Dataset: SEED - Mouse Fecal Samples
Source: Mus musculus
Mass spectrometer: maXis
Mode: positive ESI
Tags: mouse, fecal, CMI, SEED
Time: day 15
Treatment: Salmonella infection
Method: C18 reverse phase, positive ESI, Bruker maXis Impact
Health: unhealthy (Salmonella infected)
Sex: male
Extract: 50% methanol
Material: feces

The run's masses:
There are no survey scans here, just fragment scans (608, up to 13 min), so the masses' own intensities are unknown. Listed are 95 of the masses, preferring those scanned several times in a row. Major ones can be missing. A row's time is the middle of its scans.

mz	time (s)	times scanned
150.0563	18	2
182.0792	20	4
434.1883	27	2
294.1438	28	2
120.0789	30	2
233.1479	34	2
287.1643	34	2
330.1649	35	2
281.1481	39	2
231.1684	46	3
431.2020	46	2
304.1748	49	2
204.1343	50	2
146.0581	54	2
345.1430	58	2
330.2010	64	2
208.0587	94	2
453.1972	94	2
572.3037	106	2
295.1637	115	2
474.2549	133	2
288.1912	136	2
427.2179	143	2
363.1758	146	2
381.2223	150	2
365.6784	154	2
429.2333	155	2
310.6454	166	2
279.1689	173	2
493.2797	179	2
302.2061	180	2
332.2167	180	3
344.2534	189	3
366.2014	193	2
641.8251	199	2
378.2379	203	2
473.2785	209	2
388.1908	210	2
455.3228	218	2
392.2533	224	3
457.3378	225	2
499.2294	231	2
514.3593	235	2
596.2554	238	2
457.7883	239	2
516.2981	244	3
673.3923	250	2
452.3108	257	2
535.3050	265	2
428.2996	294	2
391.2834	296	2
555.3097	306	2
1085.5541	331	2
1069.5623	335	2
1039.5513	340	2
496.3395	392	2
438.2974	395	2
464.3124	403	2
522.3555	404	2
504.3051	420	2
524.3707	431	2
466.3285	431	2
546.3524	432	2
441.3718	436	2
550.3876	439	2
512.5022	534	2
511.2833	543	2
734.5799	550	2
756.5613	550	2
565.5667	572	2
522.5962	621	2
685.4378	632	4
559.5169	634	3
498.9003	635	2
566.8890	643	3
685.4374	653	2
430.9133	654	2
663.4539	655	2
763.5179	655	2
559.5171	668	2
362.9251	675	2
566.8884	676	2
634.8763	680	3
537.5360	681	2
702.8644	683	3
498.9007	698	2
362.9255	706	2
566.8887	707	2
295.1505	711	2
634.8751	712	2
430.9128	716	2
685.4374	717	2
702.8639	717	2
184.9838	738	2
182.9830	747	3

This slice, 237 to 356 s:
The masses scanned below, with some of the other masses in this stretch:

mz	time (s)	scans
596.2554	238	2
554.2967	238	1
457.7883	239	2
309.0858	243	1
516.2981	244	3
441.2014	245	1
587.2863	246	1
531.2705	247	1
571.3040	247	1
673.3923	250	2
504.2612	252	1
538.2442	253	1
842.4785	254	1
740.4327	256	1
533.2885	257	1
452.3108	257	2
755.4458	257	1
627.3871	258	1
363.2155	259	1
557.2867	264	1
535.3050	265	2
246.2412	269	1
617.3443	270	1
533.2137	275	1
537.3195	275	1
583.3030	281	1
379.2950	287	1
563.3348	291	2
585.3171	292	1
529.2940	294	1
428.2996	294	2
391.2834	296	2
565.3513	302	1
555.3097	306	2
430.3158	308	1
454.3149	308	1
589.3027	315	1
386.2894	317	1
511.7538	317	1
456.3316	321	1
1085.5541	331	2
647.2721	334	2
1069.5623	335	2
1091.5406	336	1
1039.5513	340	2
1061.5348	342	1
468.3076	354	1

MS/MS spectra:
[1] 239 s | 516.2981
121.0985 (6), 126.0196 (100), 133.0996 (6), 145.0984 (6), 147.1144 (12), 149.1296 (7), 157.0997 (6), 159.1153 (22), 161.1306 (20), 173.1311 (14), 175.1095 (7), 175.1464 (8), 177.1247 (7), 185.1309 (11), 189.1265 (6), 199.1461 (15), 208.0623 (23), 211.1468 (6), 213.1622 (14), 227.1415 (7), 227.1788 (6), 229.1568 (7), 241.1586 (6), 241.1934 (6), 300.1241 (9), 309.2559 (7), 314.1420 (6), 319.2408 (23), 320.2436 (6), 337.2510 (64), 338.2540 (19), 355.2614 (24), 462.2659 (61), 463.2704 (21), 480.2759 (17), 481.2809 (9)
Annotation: Likely formula C26H45NO7S ([M+H]+, ion C26H46NO7S+). Class: Steroids and steroid derivatives.
Peak formulas, by exact mass: 121.0985: C9H13+; 126.0196: C2H8NO3S+; 133.0996: C10H13+; 145.0984: C11H13+; 147.1144: C11H15+; 149.1296: C11H17+; 157.0997: C12H13+; 159.1153: C12H15+; 161.1306: C12H17+; 173.1311: C13H17+; 175.1095: C12H15O+; 175.1464: C13H19+; 177.1247: C12H17O+; 185.1309: C14H17+; 189.1265: C13H17O+; 199.1461: C15H19+; 208.0623: C7H14NO4S+; 211.1468: C16H19+; 213.1622: C16H21+; 227.1415: C16H19O+; 229.1568: C16H21O+; 241.1934: C18H25+; 300.1241: C14H22NO4S+; 314.1420: C15H24NO4S+; 462.2659: C26H40NO4S+ loss of 3 H2O; 480.2759: C26H42NO5S+ loss of 2 H2O

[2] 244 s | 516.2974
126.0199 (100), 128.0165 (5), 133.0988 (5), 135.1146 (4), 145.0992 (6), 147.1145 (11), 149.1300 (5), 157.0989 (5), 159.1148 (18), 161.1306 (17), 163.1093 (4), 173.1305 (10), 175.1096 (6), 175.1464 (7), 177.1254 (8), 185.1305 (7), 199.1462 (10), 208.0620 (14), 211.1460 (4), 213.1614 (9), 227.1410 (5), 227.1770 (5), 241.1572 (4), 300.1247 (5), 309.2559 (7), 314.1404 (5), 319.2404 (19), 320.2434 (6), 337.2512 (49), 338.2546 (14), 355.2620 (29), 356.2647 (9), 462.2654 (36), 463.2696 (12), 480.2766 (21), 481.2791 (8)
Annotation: Level 2: taurohyocholic acid | C26H45NO7S | [M+H]+ | CC(CCC(=O)NCCS(=O)(=O)O)C1CCC2C3C(O)C(O)C4CC(O)CCC4(C)C3CCC12C. Belongs to Steroids and steroid derivatives.
Peak formulas, by exact mass: 126.0199: C2H8NO3S+; 133.0988: C10H13+; 135.1146: C10H15+; 145.0992: C11H13+; 147.1145: C11H15+; 149.1300: C11H17+; 157.0989: C12H13+; 159.1148: C12H15+; 161.1306: C12H17+; 163.1093: C11H15O+; 173.1305: C13H17+; 175.1096: C12H15O+; 175.1464: C13H19+; 177.1254: C12H17O+; 185.1305: C14H17+; 199.1462: C15H19+; 208.0620: C7H14NO4S+; 211.1460: C16H19+; 213.1614: C16H21+; 227.1410: C16H19O+; 227.1770: C17H23+; 241.1572: C17H21O+; 300.1247: C14H22NO4S+; 314.1404: C15H24NO4S+; 462.2654: C26H40NO4S+ loss of 3 H2O; 480.2766: C26H42NO5S+ loss of 2 H2O

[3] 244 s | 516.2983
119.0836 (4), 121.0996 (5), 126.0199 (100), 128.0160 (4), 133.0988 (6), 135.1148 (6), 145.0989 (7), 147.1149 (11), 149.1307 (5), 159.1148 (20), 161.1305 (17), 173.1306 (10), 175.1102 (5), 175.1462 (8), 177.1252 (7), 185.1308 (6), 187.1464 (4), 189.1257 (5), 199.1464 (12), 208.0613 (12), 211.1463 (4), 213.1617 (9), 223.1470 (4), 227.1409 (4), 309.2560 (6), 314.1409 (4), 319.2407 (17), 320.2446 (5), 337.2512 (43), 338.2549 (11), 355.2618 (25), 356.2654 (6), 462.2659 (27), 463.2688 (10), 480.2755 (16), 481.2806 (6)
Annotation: Neutral formula C26H45NO7S ([M+H]+); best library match taurohyocholic acid, SMILES CC(CCC(=O)NCCS(=O)(=O)O)C1CCC2C3C(O)C(O)C4CC(O)CCC4(C)C3CCC12C. Belongs to Steroids and steroid derivatives.
Peak formulas, by exact mass: 119.0836: C9H11+; 121.0996: C9H13+; 126.0199: C2H8NO3S+; 133.0988: C10H13+; 135.1148: C10H15+; 145.0989: C11H13+; 147.1149: C11H15+; 149.1307: C11H17+; 159.1148: C12H15+; 161.1305: C12H17+; 173.1306: C13H17+; 175.1102: C12H15O+; 175.1462: C13H19+; 177.1252: C12H17O+; 185.1308: C14H17+; 187.1464: C14H19+; 189.1257: C13H17O+; 199.1464: C15H19+; 208.0613: C7H14NO4S+; 211.1463: C16H19+; 213.1617: C16H21+; 223.1470: C17H19+; 227.1409: C16H19O+; 314.1409: C15H24NO4S+; 462.2659: C26H40NO4S+ loss of 3 H2O; 480.2755: C26H42NO5S+ loss of 2 H2O

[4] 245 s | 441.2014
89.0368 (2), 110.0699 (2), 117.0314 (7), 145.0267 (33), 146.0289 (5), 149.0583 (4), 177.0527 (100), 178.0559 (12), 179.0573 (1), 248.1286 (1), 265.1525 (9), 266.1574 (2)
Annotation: Tentative: Diferuloyl putrescine (C24H28N2O6, [M+H]+), COc1cc(C=CC(=O)NCCCCNC(=O)C=Cc2ccc(O)c(OC)c2)ccc1O, or a close isomer. Compound class: Benzenoids / Phenols.
Peak formulas, by exact mass: 117.0314: C8H5O+; 145.0267: C9H5O2+; 149.0583: C9H9O2+; 177.0527: C10H9O3+; 265.1525: C14H21N2O3+

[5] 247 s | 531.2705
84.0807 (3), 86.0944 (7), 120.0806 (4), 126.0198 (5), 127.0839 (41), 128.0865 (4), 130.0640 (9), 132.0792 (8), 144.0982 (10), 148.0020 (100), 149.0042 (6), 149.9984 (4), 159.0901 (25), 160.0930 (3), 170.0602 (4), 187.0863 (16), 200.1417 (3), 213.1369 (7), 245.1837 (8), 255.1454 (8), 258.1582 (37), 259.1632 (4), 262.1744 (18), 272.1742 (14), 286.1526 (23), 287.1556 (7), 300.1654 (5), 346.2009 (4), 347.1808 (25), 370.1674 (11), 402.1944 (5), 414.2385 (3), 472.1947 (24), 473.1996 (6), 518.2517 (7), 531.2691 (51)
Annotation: Likely formula C23H44N2O8S ([M+Na]+, ion C23H44N2NaO8S+). Class: Fatty Acyls. Another ion of the same compound would help confirm this.
Peak formulas, by exact mass: 86.0944: C5H12N+; 126.0198: C2H8NO3S+; 130.0640: C9H8N+; 132.0792: C9H10N+; 159.0901: C10H11N2+; 262.1744: C14H25NNaO2+; 472.1947: C20H35NNaO8S+ loss of C3H9N; 531.2691: C23H44N2NaO8S+ precursor

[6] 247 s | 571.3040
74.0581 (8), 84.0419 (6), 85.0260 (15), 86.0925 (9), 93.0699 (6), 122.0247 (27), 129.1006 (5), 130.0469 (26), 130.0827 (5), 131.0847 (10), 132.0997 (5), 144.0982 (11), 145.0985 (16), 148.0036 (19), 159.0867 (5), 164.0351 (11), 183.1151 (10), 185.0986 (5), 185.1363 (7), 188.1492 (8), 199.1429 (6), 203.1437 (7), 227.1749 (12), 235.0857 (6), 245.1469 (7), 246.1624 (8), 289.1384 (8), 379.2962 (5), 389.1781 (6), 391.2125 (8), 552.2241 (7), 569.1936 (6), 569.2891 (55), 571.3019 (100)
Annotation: Best ion formula, uncertain: C26H48N2NaO8S+. Another ion of the same compound would help confirm this.
Peak formulas, by exact mass: 74.0581: C3H8NO+; 84.0419: C2H7NNaO+; 93.0699: C7H9+; 122.0247: C3H8NO2S+; 129.1006: C6H13N2O+; 130.0469: C3H9NNaO3+; 131.0847: C10H11+; 132.0997: C6H14NO2+; 159.0867: C8H12N2Na+; 164.0351: C5H10NO3S+; 185.0986: C10H17OS+; 203.1437: C11H23OS+; 571.3019: C26H48N2NaO8S+ precursor

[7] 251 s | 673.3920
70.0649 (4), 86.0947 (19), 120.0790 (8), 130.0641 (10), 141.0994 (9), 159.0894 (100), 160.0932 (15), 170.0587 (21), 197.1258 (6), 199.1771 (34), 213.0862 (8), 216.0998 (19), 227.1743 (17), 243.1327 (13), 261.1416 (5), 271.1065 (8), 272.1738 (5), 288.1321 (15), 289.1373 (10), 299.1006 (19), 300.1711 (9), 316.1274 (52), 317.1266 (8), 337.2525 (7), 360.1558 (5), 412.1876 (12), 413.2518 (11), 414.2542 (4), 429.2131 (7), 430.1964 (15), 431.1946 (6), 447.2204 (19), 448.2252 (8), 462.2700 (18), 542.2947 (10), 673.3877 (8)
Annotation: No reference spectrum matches. No confident formula. Small ions: 130.0641 C9H8N+, 86.0947 C5H12N+. Commonly read as 86.0947 (leucine or isoleucine immonium), though other structures fit.

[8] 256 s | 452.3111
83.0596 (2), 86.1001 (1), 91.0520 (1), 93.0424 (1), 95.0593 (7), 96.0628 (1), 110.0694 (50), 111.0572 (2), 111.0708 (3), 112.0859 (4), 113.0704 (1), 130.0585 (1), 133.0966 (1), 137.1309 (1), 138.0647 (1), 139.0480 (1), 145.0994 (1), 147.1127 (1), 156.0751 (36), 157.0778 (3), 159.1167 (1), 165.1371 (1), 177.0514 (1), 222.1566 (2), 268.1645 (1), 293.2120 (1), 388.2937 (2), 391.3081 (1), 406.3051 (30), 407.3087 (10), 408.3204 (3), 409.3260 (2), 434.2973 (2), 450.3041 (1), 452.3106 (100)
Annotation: Level 3: related to FA 18:2 amide of histidine, with +H2O2 (+34.0055 Da). That gives C24H41N3O5 ([M+H]+). Reads as two hydroxyls across a double bond. The formula is firmer than the structure.
Peak formulas, by exact mass: 83.0596: C4H7N2+; 93.0424: C5H5N2+; 95.0593: C5H7N2+; 110.0694: C5H8N3+; 112.0859: C5H10N3+; 138.0647: C6H8N3O+; 156.0751: C6H10N3O2+; 406.3051: C23H40N3O3+ loss of CH2O2; 434.2973: C24H40N3O4+ loss of H2O

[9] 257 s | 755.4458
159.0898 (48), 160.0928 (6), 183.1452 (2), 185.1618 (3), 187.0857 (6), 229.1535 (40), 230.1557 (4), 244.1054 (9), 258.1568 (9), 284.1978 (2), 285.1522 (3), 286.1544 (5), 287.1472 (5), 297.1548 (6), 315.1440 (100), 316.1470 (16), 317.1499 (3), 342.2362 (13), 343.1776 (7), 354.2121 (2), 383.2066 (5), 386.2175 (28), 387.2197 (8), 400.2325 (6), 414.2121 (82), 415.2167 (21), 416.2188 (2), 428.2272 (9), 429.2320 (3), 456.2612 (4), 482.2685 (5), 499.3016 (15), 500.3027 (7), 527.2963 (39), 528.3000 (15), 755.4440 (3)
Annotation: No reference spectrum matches. No confident formula.

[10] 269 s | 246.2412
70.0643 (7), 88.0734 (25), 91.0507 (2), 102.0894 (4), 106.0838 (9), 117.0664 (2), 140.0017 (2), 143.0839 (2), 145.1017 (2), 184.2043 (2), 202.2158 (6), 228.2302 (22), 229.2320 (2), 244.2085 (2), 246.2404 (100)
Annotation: Ion formula C14H32NO2+; adduct and structure open.
Peak formulas, by exact mass: 184.2043: C12H26N+ loss of C2H6O2; 202.2158: C12H28NO+ loss of C2H4O; 228.2302: C14H30NO+ loss of H2O; 246.2404: C14H32NO2+ precursor

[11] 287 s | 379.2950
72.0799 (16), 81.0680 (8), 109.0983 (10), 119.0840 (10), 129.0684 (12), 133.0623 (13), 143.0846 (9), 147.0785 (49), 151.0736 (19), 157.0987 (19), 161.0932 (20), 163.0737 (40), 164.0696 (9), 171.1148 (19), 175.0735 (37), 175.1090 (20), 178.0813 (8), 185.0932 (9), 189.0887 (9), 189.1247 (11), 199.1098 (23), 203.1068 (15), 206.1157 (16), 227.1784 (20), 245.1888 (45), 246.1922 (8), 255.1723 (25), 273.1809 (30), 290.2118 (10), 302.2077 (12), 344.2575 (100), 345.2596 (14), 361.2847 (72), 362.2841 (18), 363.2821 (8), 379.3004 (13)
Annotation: Best ion formula, uncertain: C22H39N2O3+.
Peak formulas, by exact mass: 72.0799: C4H10N+; 81.0680: C6H9+; 119.0840: C9H11+; 129.0684: C10H9+; 133.0623: C9H9O+; 143.0846: C11H11+; 147.0785: C10H11O+; 151.0736: C9H11O2+; 157.0987: C12H13+; 161.0932: C11H13O+; 163.0737: C10H11O2+; 164.0696: C9H10NO2+; 171.1148: C13H15+; 175.0735: C11H11O2+; 175.1090: C12H15O+; 185.0932: C13H13O+; 189.0887: C12H13O2+; 189.1247: C13H17O+; 199.1098: C14H15O+; 203.1068: C13H15O2+; 206.1157: C12H16NO2+; 245.1888: C17H25O+; 302.2077: C19H28NO2+; 344.2575: C22H34NO2+ loss of H2O + NH3; 361.2847: C22H37N2O2+ loss of H2O

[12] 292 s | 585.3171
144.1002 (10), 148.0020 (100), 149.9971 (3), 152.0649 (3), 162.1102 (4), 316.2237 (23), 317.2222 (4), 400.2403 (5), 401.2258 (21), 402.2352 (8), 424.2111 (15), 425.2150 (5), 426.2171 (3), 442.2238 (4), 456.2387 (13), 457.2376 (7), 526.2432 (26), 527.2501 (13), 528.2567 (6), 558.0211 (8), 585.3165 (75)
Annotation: Best ion formula, uncertain: C27H50N2NaO8S+.
Possible structures for C27H50N2O8S [M+Na]+ (probability): C[N+](C)(C)CC(CC(=O)[O-])OC(=O)CCCCCCCC=CCCCCCCCC(=O)NCCS(=O)(=O)O (in silico): 15%; something else: 85%
Peak formulas, by exact mass: 144.1002: C7H14NO2+; 424.2111: C20H35NNaO5S+; 526.2432: C24H41NNaO8S+ loss of C3H9N; 528.2567: C24H43NNaO8S+ loss of C3H7N; 585.3165: C27H50N2NaO8S+ precursor

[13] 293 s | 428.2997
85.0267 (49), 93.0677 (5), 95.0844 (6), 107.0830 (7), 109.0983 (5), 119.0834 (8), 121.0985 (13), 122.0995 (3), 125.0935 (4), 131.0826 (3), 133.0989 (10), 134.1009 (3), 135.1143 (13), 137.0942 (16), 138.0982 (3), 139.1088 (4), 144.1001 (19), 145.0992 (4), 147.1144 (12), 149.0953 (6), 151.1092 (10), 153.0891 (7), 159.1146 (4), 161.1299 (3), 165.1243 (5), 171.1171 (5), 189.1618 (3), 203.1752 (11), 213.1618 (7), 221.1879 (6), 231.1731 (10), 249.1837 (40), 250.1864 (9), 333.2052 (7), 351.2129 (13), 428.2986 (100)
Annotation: Level 3: CAR 16:2;O2 | C23H41NO6 | [M+H]+. Only the carbons, unsaturation and extra oxygens of the chain are known.
Peak formulas, by exact mass: 85.0267: C4H5O2+; 93.0677: C7H9+; 95.0844: C7H11+; 107.0830: C8H11+; 119.0834: C9H11+; 121.0985: C9H13+; 125.0935: C8H13O+; 131.0826: C10H11+; 133.0989: C10H13+; 135.1143: C10H15+; 137.0942: C9H13O+; 139.1088: C9H15O+; 144.1001: C7H14NO2+; 145.0992: C11H13+; 147.1144: C11H15+; 149.0953: C10H13O+; 151.1092: C10H15O+; 153.0891: C9H13O2+; 159.1146: C12H15+; 161.1299: C12H17+; 165.1243: C11H17O+; 189.1618: C14H21+; 213.1618: C16H21+; 221.1879: C15H25O+; 231.1731: C16H23O+; 249.1837: C16H25O2+; 333.2052: C20H29O4+; 351.2129: C20H31O5+; 428.2986: C23H42NO6+ precursor

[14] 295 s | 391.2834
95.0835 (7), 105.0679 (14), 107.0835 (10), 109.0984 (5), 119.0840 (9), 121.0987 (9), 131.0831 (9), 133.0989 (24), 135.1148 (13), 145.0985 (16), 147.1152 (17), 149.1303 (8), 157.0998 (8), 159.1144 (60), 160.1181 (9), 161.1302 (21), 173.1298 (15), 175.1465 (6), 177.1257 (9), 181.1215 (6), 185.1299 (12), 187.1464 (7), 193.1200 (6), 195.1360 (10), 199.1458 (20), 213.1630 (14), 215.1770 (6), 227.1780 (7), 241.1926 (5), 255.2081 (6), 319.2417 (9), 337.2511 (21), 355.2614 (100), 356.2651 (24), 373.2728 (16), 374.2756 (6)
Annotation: Best ion formula, uncertain: C24H39O4+.
Peak formulas, by exact mass: 95.0835: C7H11+; 105.0679: C8H9+; 107.0835: C8H11+; 119.0840: C9H11+; 121.0987: C9H13+; 131.0831: C10H11+; 133.0989: C10H13+; 135.1148: C10H15+; 145.0985: C11H13+; 147.1152: C11H15+; 149.1303: C11H17+; 157.0998: C12H13+; 159.1144: C12H15+; 161.1302: C12H17+; 173.1298: C13H17+; 175.1465: C13H19+; 177.1257: C12H17O+; 181.1215: C11H17O2+; 185.1299: C14H17+; 187.1464: C14H19+; 193.1200: C12H17O2+; 195.1360: C12H19O2+; 199.1458: C15H19+; 213.1630: C16H21+; 215.1770: C16H23+; 227.1780: C17H23+; 241.1926: C18H25+; 255.2081: C19H27+; 319.2417: C24H31+; 337.2511: C24H33O+ loss of 3 H2O; 355.2614: C24H35O2+ loss of 2 H2O; 373.2728: C24H37O3+ loss of H2O

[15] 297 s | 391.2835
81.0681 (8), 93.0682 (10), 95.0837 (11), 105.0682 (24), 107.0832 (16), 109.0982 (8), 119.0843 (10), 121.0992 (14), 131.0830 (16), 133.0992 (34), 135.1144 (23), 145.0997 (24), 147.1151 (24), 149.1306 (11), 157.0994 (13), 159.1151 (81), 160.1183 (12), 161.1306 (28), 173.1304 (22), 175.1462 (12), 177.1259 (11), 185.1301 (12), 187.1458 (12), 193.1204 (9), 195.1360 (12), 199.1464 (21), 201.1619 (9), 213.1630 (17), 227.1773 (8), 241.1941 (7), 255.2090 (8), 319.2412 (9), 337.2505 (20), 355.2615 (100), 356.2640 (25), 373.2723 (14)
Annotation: Likely formula C24H38O4 ([M+H]+, ion C24H39O4+). Class: Steroids and steroid derivatives.
Possible structures (probability): CC(CCC(=O)O)C1CCC2C3CC(=O)C4CC(O)CCC4(C)C3CCC12C as [M+H]+: 16%; 3beta,7beta-Dihydroxychol-5-en-24-oic Acid, CC(CCC(=O)O)C1CCC2C3C(O)C=C4CC(O)CCC4(C)C3CCC12C as [M+H]+: 6%; Muricholic acid, CC(CCC(=O)O)C1CCC2C3C(O)C(O)C4CC(O)CCC4(C)C3CCC12C as [M+H-H2O]+: 4%; 12alpha-hydroxy-3-oxo-5beta-cholan-24-oate, CC(CCC(=O)O)C1CCC2C3CCC4CC(=O)CCC4(C)C3CC(O)C12C as [M+H]+: 4%; something else: 70%
Peak formulas, by exact mass: 81.0681: C6H9+; 93.0682: C7H9+; 95.0837: C7H11+; 105.0682: C8H9+; 107.0832: C8H11+; 119.0843: C9H11+; 121.0992: C9H13+; 131.0830: C10H11+; 133.0992: C10H13+; 135.1144: C10H15+; 145.0997: C11H13+; 147.1151: C11H15+; 149.1306: C11H17+; 157.0994: C12H13+; 159.1151: C12H15+; 161.1306: C12H17+; 173.1304: C13H17+; 175.1462: C13H19+; 177.1259: C12H17O+; 185.1301: C14H17+; 187.1458: C14H19+; 193.1204: C12H17O2+; 195.1360: C12H19O2+; 199.1464: C15H19+; 201.1619: C15H21+; 213.1630: C16H21+; 227.1773: C17H23+; 241.1941: C18H25+; 255.2090: C19H27+; 319.2412: C24H31+; 337.2505: C24H33O+ loss of 3 H2O; 355.2615: C24H35O2+ loss of 2 H2O; 373.2723: C24H37O3+ loss of H2O

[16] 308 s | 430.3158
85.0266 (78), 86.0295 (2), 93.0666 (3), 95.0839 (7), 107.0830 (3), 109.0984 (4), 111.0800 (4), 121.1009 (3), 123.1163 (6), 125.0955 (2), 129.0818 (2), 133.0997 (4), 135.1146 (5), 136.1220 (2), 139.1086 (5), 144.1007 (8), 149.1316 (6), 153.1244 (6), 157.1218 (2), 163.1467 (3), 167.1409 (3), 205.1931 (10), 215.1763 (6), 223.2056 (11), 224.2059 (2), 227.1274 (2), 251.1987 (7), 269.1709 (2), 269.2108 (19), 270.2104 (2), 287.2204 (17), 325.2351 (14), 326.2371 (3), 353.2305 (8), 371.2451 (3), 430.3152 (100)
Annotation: [M+H]+ of CAR 16:1;O2, C23H43NO6 (rule-based lipid annotation). The places of the oxygens and of any double bond are not determined.
Peak formulas, by exact mass: 85.0266: C4H5O2+; 95.0839: C7H11+; 107.0830: C8H11+; 111.0800: C7H11O+; 123.1163: C9H15+; 133.0997: C10H13+; 135.1146: C10H15+; 144.1007: C7H14NO2+; 149.1316: C11H17+; 153.1244: C10H17O+; 205.1931: C15H25+; 215.1763: C16H23+; 223.2056: C15H27O+; 251.1987: C16H27O2+; 269.2108: C16H29O3+; 287.2204: C16H31O4+; 325.2351: C19H33O4+; 353.2305: C20H33O5+; 430.3152: C23H44NO6+ precursor

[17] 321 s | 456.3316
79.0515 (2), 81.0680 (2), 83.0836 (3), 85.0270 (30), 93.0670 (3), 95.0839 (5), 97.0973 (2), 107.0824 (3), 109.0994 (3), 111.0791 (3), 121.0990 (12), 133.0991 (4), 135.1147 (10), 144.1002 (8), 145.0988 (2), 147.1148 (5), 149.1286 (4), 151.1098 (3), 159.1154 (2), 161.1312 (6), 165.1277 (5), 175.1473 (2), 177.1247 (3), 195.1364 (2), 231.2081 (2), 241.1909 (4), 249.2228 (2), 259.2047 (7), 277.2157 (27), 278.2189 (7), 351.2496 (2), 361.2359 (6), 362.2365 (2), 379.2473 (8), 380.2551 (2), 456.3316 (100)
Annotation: [M+H]+ of CAR 18:2;O2, C25H45NO6 (rule-based lipid annotation). Only the carbons, unsaturation and extra oxygens of the chain are known.
Peak formulas, by exact mass: 81.0680: C6H9+; 83.0836: C6H11+; 85.0270: C4H5O2+; 95.0839: C7H11+; 109.0994: C8H13+; 111.0791: C7H11O+; 121.0990: C9H13+; 133.0991: C10H13+; 135.1147: C10H15+; 144.1002: C7H14NO2+; 145.0988: C11H13+; 147.1148: C11H15+; 151.1098: C10H15O+; 159.1154: C12H15+; 161.1312: C12H17+; 175.1473: C13H19+; 177.1247: C12H17O+; 195.1364: C12H19O2+; 231.2081: C17H27+; 241.1909: C18H25+; 277.2157: C18H29O2+; 351.2496: C21H35O4+; 361.2359: C22H33O4+; 379.2473: C22H35O5+; 456.3316: C25H46NO6+ precursor

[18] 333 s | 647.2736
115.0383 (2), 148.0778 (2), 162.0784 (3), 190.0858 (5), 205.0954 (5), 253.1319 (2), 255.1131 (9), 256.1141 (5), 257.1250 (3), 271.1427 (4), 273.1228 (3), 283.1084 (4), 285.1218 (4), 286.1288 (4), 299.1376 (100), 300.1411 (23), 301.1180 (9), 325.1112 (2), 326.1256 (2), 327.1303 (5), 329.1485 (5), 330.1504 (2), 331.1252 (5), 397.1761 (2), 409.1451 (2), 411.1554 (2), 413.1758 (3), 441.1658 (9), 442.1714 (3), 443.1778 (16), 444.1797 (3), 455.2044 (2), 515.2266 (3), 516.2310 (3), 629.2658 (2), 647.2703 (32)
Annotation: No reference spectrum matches. Tentative formulas, best first: C39H39N2O7+ 0.19.

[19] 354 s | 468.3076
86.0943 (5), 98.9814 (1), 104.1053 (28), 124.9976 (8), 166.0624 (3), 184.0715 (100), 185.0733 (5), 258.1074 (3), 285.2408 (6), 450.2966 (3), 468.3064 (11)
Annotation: Lipid: LPC 14:0 (C22H46NO7P, [M+H]+).
Peak formulas, by exact mass: 86.0943: C5H12N+; 104.1053: C5H14NO+; 124.9976: C2H6O4P+; 184.0715: C5H15NO4P+; 285.2408: C17H33O3+; 468.3064: C22H47NO7P+ precursor

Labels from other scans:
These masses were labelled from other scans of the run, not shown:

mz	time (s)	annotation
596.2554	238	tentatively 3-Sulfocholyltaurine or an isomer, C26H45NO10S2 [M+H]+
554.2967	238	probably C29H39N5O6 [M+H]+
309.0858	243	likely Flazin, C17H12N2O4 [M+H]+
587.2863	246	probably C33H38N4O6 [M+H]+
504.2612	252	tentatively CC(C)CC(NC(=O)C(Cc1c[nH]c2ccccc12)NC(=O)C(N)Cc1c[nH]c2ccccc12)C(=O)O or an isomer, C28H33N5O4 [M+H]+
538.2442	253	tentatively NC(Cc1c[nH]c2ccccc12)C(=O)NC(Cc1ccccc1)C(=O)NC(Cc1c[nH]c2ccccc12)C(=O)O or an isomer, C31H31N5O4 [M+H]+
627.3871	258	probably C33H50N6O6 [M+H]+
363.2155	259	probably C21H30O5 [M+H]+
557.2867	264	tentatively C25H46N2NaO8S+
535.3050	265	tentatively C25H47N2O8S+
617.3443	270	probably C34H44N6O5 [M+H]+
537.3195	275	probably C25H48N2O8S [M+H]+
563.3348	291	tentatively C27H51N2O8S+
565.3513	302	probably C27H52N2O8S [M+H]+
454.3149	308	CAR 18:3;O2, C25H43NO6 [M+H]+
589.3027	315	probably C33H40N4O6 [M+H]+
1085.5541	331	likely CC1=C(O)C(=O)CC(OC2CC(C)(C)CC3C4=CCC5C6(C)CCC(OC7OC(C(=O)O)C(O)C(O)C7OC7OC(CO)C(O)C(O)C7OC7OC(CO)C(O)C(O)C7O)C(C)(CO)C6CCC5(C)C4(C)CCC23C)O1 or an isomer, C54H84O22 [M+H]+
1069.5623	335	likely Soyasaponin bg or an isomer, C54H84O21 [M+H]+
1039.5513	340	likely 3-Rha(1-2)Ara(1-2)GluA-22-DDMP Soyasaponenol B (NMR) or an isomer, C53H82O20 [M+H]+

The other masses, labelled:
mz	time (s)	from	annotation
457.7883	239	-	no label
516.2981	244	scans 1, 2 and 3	putatively taurohyocholic acid, C26H45NO7S [M+H]+
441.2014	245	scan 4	tentatively Diferuloyl putrescine or an isomer, C24H28N2O6 [M+H]+
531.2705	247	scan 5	probably C23H44N2O8S [M+Na]+
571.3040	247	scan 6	tentatively C26H48N2NaO8S+
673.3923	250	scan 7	no label
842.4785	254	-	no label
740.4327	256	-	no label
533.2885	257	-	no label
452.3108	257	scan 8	probably C24H41N3O5 [M+H]+
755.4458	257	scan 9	no label
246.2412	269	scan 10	C14H32NO2+
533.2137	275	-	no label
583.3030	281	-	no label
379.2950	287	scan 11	tentatively C22H39N2O3+
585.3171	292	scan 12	tentatively C27H50N2NaO8S+
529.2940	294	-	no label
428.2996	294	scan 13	CAR 16:2;O2, C23H41NO6 [M+H]+
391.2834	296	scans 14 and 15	probably C24H38O4 [M+H]+
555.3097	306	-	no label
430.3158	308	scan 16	CAR 16:1;O2, C23H43NO6 [M+H]+
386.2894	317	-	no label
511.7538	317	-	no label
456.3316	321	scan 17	CAR 18:2;O2, C25H45NO6 [M+H]+
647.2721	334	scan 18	no label
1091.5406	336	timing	probably [M+Na]+ of the molecule that gives 1069.5623 (likely Soyasaponin bg or an isomer)
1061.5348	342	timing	probably [M+Na]+ of the molecule that gives 1039.5513 (C53H82O20)
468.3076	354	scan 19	LPC 14:0, C22H46NO7P [M+H]+

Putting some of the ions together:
- At 335 s, 2 masses probably come from one molecule, likely Soyasaponin bg or an isomer (C54H84O21): 1069.5623 [M+H]+ and 1091.5406 [M+Na]+.
- At 340 s, 2 masses probably come from one molecule, likely 3-Rha(1-2)Ara(1-2)GluA-22-DDMP Soyasaponenol B (NMR) or an isomer (C53H82O20): 1039.5513 [M+H]+ and 1061.5348 [M+Na]+.